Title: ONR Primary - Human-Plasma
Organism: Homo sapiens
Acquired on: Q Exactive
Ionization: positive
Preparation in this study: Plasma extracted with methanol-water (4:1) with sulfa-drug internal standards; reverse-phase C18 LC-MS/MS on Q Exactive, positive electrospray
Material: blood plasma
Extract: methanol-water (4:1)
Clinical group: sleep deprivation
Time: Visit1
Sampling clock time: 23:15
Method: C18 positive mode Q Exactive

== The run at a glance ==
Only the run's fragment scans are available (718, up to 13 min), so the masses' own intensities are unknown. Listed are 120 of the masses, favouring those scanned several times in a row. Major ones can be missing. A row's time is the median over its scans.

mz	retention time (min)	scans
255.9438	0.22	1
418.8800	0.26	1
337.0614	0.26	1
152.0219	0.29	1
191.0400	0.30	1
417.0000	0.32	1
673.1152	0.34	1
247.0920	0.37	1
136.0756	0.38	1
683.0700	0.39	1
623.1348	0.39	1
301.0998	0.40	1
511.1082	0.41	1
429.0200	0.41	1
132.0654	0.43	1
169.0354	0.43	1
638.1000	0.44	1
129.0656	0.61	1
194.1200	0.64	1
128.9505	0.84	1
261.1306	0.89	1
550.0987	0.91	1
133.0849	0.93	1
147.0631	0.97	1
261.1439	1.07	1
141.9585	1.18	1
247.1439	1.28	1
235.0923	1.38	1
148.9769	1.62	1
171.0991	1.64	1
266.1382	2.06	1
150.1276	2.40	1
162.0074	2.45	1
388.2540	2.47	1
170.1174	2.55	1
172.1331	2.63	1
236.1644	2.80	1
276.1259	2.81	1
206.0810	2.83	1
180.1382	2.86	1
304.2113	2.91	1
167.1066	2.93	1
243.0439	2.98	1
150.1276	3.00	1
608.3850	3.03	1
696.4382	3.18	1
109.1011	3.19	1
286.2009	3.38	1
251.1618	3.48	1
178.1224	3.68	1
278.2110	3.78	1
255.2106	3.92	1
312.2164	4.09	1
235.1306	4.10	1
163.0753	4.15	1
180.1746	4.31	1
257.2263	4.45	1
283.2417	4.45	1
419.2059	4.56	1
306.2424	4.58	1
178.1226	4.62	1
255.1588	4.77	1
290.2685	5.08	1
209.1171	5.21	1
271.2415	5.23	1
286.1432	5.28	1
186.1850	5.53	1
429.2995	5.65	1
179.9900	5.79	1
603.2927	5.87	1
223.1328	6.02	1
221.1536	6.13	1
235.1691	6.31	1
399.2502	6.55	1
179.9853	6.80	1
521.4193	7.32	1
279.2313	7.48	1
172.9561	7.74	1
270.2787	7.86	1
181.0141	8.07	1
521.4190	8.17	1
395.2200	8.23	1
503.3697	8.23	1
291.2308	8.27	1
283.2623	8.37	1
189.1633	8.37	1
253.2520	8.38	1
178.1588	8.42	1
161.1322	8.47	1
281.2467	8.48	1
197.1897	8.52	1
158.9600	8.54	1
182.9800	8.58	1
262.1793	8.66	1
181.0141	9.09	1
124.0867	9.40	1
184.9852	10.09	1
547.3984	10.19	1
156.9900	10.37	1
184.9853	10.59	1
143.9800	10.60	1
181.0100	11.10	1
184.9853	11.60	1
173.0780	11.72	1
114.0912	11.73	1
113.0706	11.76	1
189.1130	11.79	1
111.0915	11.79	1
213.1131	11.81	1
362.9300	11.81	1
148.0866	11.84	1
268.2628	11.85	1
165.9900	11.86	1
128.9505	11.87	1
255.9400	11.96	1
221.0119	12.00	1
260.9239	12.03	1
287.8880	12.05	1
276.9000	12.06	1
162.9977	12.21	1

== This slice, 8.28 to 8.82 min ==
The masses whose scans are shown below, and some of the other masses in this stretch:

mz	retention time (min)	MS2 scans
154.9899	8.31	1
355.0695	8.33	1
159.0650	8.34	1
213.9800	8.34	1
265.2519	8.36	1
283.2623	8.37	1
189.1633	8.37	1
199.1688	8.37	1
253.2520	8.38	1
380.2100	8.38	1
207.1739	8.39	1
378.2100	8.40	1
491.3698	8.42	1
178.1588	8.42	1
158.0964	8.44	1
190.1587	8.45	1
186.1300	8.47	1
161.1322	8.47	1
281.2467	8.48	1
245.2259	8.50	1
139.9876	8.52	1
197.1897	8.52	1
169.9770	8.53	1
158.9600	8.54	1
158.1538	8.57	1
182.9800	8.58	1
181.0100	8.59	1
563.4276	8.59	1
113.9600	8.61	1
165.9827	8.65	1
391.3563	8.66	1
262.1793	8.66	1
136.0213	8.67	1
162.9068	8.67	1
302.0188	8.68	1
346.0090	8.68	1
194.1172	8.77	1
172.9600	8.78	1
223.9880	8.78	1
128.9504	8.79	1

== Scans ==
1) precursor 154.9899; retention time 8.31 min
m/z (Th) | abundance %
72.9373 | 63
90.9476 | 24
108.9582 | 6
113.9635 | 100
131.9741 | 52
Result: Reads as inorganic or metal-containing ion.

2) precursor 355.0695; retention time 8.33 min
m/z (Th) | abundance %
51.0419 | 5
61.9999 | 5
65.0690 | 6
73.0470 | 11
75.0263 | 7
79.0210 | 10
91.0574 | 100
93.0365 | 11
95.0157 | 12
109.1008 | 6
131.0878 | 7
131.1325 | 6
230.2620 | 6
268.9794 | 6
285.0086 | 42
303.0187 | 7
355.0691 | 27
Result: Reads as siloxane background ion.

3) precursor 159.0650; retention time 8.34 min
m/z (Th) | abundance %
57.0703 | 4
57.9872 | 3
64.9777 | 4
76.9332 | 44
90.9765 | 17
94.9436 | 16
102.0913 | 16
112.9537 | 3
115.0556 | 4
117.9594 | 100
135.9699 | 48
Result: Reads as inorganic or metal-containing ion.

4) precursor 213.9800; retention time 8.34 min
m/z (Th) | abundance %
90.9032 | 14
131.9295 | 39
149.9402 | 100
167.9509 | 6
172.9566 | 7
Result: Reads as inorganic or metal-containing ion.

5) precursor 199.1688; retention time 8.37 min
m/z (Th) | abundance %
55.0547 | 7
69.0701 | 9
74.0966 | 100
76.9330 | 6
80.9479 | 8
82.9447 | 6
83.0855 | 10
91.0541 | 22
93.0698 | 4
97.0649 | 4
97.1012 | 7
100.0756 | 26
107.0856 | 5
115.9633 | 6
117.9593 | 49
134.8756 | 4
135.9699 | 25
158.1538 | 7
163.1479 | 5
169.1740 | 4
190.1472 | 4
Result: Ion C12H23O2+, likely [M+H]+ of C12H22O2; structure open. Much of the strong signal is not assigned to this ion.

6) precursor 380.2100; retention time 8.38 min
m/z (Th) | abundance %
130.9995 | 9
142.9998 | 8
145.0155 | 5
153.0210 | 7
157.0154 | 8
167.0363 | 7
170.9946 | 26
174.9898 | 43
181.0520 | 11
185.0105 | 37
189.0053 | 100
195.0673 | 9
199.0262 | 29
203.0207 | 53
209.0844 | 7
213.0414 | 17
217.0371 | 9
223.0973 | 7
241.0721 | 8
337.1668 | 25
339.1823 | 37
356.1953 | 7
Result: Reads as metal adduct ion.

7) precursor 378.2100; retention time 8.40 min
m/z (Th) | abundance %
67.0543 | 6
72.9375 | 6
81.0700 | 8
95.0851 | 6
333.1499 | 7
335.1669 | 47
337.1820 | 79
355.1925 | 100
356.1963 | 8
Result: Fragments with one fitting formula: 95.0851 C7H11+, 81.0700 C6H9+, 67.0543 C5H7+.

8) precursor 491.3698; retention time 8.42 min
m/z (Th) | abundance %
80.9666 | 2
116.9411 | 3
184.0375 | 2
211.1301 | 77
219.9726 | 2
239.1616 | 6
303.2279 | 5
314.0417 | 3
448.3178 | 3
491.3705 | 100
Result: Unassigned.

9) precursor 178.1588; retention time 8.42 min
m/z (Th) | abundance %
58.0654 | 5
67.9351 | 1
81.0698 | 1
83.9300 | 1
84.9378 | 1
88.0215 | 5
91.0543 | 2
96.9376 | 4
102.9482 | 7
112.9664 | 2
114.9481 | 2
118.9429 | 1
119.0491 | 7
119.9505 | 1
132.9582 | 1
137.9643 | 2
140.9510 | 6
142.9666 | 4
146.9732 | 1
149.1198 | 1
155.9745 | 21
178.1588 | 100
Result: Best ion formula, uncertain: C12H20N+. A better scan would help confirm this.

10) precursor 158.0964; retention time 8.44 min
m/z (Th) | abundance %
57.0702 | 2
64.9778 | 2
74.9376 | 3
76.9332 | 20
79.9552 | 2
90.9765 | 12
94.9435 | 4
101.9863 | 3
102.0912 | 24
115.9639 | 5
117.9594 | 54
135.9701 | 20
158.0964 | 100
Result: Reads as inorganic or metal-containing ion.

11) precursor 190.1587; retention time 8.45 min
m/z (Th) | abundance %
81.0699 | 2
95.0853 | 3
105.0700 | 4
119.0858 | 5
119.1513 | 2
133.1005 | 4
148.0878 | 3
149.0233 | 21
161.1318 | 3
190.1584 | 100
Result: Composition C13H20N+; not identified further.

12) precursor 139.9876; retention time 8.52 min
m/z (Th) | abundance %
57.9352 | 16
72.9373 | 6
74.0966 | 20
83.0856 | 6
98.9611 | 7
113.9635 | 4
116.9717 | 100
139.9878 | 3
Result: Reads as inorganic or metal-containing ion. A better scan would help confirm this.

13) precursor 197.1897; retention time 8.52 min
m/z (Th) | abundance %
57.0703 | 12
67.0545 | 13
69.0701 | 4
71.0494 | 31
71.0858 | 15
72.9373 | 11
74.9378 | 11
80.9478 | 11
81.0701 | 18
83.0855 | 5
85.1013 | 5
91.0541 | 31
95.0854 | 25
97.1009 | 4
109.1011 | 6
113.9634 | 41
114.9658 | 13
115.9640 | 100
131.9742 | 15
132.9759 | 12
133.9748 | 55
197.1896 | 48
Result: Best ion formula, uncertain: C13H25O+. The call may need more than this one scan. Much of the strong signal is not assigned to this ion.

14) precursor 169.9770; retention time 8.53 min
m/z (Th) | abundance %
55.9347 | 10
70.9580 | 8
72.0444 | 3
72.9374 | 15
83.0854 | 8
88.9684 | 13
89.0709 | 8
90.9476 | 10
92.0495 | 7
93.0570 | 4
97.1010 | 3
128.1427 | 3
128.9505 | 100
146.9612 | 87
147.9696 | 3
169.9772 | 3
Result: Reads as inorganic or metal-containing ion.

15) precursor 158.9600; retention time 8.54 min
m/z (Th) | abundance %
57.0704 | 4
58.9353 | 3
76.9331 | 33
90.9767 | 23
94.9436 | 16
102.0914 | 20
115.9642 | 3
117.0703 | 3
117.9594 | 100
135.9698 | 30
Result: Reads as inorganic or metal-containing ion.

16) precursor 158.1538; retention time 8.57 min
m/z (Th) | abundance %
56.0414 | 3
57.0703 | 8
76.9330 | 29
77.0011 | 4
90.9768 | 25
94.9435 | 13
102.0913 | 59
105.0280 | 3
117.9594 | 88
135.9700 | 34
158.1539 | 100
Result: Ion C9H20NO+, likely [M+H]+ of C9H19NO; structure open.

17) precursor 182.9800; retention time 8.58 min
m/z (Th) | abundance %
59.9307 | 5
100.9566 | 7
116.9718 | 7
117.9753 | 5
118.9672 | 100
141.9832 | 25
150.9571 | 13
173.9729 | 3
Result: Reads as inorganic or metal-containing ion.

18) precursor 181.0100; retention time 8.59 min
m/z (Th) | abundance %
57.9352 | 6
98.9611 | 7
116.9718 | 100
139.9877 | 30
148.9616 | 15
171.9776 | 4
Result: Reads as inorganic or metal-containing ion.

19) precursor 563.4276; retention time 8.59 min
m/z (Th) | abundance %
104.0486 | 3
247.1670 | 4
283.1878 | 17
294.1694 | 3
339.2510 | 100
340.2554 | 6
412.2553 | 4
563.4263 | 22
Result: Best ion formula, uncertain: C32H60NaO6+.
Peak formulas, by exact mass: 283.1878: C14H28NaO4+; 339.2510: C18H36NaO4+; 563.4263: C32H60NaO6+ precursor

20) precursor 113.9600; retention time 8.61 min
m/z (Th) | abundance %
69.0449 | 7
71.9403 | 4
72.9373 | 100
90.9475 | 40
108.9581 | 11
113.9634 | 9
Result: Reads as inorganic or metal-containing ion.

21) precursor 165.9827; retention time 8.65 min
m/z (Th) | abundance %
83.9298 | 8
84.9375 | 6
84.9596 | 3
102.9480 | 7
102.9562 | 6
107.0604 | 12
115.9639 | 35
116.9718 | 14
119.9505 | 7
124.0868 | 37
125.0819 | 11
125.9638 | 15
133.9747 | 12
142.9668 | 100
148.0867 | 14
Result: Reads as inorganic or metal-containing ion.

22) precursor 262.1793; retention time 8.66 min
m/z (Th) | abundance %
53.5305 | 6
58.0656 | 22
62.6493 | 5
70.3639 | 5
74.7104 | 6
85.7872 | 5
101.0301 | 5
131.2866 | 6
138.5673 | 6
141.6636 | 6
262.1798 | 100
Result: Composition C16H24NO2+; not identified further. A better scan would help confirm this.

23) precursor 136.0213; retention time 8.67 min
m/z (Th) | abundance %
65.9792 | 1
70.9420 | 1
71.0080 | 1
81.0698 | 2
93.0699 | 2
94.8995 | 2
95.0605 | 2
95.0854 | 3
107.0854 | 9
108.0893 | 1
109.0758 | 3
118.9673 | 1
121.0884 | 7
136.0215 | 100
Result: Not annotated.

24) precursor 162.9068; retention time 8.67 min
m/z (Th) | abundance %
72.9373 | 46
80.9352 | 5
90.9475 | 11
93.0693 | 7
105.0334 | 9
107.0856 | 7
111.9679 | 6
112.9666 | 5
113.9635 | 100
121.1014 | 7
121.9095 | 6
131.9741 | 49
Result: Reads as inorganic or metal-containing ion.

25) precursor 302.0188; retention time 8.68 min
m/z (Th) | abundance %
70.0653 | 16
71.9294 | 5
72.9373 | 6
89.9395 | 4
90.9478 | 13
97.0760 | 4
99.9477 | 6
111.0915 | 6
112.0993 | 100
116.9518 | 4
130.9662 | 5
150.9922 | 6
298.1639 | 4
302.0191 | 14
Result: Fragments with one fitting formula: 70.0653 C4H8N+.

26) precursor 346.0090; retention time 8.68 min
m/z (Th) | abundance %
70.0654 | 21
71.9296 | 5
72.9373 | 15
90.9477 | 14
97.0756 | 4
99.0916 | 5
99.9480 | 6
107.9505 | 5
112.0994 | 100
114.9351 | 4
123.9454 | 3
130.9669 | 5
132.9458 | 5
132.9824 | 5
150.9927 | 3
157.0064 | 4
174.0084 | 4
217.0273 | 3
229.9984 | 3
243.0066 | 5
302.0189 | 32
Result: Probably not a sample metabolite as such: iron adduct ion, FeC10H14N2O8+.

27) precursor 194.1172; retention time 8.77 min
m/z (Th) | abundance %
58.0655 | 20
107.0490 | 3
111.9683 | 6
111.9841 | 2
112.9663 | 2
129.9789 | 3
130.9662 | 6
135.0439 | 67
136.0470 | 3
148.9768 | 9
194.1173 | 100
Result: Composition C11H16NO2+; not identified further. A better scan would help confirm this.
Chance of each structure for C11H16NO2 [M]+: (4-carboxyphenyl)methyl-trimethylazanium, C[N+](C)(C)Cc1ccc(C(=O)O)cc1 0.47; something else 0.53
Peak formulas, by exact mass: 58.0655: C3H8N+; 107.0490: C7H7O+ (C4H9NO lost); 135.0439: C8H7O2+ (C3H9N lost); 194.1173: C11H16NO2+ precursor

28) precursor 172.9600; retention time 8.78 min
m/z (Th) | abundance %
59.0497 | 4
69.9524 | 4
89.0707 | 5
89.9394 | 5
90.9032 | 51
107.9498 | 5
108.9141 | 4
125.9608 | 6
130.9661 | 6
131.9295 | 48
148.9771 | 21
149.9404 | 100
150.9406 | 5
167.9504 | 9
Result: Reads as inorganic or metal-containing ion.

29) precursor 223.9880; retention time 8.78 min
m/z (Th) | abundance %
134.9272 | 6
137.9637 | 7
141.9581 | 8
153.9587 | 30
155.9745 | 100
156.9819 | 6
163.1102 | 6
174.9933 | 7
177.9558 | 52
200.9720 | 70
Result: Reads as inorganic or metal-containing ion.

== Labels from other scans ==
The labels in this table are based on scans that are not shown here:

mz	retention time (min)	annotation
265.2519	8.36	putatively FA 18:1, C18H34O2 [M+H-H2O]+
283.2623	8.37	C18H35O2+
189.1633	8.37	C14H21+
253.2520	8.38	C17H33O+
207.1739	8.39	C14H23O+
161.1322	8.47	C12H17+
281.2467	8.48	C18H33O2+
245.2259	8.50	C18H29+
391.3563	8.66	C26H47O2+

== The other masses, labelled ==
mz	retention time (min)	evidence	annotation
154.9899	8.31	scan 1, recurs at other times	probably an inorganic or metal-containing ion (perhaps background, or a peak's tail)
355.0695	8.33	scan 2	probably a siloxane background ion
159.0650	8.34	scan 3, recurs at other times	probably an inorganic or metal-containing ion (perhaps background, or a peak's tail)
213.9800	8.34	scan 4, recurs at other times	probably an inorganic or metal-containing ion (perhaps background, or a peak's tail)
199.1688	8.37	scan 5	probably C12H22O2 [M+H]+ (the spectrum may be mixed)
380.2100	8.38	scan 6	probably a metal adduct ion
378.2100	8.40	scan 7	unknown
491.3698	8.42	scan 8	unknown
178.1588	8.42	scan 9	tentatively C12H20N+
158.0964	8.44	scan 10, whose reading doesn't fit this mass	unknown
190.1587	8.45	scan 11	probably C13H20N+
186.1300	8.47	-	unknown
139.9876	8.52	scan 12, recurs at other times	probably an inorganic or metal-containing ion (perhaps background, or a peak's tail)
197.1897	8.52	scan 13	tentatively C13H25O+ (the spectrum may be mixed)
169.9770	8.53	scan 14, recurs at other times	probably an inorganic or metal-containing ion (perhaps background, or a peak's tail)
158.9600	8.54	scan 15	probably an inorganic or metal-containing ion
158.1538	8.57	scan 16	probably C9H19NO [M+H]+
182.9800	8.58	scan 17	probably an inorganic or metal-containing ion
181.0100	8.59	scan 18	probably an inorganic or metal-containing ion
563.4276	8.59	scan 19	tentatively C32H60NaO6+
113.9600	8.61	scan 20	probably an inorganic or metal-containing ion
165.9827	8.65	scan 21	probably an inorganic or metal-containing ion
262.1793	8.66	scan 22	probably C16H24NO2+
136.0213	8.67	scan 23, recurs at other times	unknown (perhaps background, or a peak's tail)
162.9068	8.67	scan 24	probably an inorganic or metal-containing ion
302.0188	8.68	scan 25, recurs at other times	unknown (perhaps background, or a peak's tail)
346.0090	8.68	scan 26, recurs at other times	probably an iron adduct ion (perhaps background, or a peak's tail)
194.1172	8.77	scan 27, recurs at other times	probably C11H16NO2+ (perhaps background, or a peak's tail)
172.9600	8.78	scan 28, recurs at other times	probably an inorganic or metal-containing ion (perhaps background, or a peak's tail)
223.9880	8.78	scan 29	probably an inorganic or metal-containing ion
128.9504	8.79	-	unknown